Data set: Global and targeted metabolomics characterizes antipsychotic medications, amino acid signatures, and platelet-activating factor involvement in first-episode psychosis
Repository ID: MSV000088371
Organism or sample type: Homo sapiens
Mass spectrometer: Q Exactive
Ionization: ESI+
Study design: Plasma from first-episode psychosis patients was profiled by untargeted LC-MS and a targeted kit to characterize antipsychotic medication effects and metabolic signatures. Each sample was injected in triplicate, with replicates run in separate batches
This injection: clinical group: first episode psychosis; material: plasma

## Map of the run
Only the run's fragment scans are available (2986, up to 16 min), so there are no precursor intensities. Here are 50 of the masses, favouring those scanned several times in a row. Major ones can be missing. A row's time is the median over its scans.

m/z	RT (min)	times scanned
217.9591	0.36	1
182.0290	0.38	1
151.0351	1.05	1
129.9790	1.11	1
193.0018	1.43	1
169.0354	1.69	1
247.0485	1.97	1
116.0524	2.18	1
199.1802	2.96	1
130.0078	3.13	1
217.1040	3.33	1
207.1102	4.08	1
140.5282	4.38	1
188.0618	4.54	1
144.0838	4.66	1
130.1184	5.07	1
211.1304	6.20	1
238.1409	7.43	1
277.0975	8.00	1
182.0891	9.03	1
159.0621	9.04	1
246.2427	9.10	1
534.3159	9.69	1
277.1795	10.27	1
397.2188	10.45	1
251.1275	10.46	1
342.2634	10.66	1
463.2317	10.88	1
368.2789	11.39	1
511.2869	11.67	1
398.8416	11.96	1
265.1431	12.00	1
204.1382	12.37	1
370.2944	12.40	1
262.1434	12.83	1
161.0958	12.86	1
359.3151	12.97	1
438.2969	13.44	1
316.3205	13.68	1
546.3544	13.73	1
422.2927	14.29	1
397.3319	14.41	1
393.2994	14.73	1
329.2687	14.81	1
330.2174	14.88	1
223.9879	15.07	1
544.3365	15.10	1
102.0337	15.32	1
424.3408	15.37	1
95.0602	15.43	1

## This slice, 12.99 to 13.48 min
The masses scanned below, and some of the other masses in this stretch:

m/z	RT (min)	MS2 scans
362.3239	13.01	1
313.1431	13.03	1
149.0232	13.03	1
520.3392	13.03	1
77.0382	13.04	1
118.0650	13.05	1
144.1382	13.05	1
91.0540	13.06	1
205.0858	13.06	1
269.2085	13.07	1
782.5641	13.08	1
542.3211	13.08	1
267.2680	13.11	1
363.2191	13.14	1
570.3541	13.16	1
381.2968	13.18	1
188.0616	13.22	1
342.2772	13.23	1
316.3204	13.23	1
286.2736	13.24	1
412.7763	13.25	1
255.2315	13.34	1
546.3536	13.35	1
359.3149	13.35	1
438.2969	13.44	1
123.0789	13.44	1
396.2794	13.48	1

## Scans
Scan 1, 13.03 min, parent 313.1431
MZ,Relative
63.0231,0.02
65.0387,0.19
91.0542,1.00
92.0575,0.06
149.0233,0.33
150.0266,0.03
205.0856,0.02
Likely Benzyl butyl phthalate, CCCCOC(=O)c1ccccc1C(=O)OCc1ccccc1 or a close isomer (C19H20O4, [M+H]+).

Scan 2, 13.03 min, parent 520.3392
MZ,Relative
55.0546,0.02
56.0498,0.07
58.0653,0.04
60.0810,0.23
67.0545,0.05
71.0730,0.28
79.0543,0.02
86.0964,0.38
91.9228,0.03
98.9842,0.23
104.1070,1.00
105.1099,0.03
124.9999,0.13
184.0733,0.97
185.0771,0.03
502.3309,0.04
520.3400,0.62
LPC 18:2, C26H50NO7P, [M+H]+; lysophosphatidylcholine by its class-specific fragments.

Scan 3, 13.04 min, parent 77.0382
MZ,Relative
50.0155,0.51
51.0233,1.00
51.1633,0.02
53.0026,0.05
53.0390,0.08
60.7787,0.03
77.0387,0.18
Tentative composition C6H5+.

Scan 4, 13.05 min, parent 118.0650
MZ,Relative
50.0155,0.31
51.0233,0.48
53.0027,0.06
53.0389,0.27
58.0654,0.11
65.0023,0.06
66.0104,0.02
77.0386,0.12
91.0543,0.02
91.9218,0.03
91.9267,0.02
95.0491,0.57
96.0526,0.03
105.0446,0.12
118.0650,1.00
Composition C8H8N+; not identified further.

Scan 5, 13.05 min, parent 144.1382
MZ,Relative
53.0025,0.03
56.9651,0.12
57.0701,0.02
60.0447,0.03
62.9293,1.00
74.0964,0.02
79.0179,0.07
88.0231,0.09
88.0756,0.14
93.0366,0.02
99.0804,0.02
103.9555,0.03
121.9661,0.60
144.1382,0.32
Mass differences fit C4H8 to 88.0756. Composition C8H18NO+; not identified further. This scan alone may not settle the call. Some main peaks are unassigned, so the spectrum may be mixed.

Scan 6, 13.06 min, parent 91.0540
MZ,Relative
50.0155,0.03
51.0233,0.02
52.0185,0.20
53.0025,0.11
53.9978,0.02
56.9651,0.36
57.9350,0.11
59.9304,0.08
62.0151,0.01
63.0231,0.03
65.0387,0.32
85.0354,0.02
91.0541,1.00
Tentative composition C7H7+. This spectrum alone may not be enough to confirm it.

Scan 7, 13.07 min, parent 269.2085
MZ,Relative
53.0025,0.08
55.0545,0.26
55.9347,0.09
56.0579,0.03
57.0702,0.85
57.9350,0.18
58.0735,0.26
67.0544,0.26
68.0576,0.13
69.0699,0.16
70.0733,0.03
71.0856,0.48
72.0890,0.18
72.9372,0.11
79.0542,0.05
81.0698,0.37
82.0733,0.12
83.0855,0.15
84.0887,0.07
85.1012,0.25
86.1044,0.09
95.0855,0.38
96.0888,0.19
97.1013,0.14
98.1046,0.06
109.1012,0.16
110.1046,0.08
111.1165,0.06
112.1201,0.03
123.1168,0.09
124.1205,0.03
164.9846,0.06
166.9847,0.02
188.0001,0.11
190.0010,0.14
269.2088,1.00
C14H30NaO3+; most likely C14H30O3 as [M+Na]+. No structure assigned.
Structure candidates for C14H30O3 [M+Na]+, most likely first:
2-(2-decoxyethoxy)ethanol, CCCCCCCCCCOCCOCCO, p=0.07
1-(trioxidanyl)tetradecane, CCCCCCCCCCCCCCOOO, p=0.04
none of these, p=0.89

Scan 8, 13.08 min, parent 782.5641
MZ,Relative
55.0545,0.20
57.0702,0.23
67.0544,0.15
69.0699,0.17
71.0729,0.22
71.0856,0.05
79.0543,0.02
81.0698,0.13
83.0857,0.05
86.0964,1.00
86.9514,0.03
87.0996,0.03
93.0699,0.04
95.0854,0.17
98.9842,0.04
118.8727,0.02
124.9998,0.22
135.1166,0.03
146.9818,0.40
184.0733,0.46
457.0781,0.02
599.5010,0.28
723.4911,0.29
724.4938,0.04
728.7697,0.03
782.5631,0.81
Mass differences fit C3H9N to 723.4911. Tentative composition C42H82NNaO8P+.

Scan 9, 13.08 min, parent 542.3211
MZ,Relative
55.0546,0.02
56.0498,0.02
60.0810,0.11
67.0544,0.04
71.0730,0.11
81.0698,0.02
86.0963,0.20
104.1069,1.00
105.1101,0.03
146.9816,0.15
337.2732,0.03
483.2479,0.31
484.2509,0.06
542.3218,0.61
Elutes with scan 2, and the two masses fit one molecule, C26H50NO7P, as [M+H]+ there and [M+Na]+ here. That would make the ion C26H50NNaO7P+.

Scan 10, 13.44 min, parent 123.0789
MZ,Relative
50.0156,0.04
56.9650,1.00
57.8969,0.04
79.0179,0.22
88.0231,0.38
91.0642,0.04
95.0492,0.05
Fragments with one fitting formula: 95.0492 C6H7O+, 79.0179 C5H3O+.

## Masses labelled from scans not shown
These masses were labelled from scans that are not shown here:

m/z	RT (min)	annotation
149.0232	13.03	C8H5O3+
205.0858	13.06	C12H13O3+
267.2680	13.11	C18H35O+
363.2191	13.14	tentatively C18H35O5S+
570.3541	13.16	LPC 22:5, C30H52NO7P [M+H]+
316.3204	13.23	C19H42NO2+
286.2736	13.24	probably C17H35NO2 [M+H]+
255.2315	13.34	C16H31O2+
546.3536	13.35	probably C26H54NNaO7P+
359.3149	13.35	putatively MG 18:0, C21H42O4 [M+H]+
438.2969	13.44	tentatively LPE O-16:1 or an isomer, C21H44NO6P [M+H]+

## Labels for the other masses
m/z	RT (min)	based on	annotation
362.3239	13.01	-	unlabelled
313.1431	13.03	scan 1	likely Benzyl butyl phthalate or an isomer, C19H20O4 [M+H]+, usually a lab contaminant
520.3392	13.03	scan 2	LPC 18:2, C26H50NO7P [M+H]+
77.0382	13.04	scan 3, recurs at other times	tentatively C6H5+ (perhaps background, or a peak's tail)
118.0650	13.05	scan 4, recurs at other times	C8H8N+ (perhaps background, or a peak's tail)
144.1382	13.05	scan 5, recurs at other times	probably C8H18NO+ (the spectrum may be mixed) (perhaps background, or a peak's tail)
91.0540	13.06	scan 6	tentatively C7H7+
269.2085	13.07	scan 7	probably C14H30O3 [M+Na]+
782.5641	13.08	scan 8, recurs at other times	tentatively C42H82NNaO8P+ (perhaps background, or a peak's tail)
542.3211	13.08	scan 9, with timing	probably [M+Na]+ of the molecule that gives 520.3392 (LPC 18:2)
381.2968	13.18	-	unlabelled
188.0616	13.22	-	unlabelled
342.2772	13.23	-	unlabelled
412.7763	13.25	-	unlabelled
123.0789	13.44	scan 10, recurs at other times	unlabelled (perhaps background, or a peak's tail)
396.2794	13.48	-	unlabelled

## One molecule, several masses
- At 13.03 min, 2 masses probably come from one molecule, LPC 18:2 (C26H50NO7P): 520.3392 [M+H]+ and 542.3211 [M+Na]+.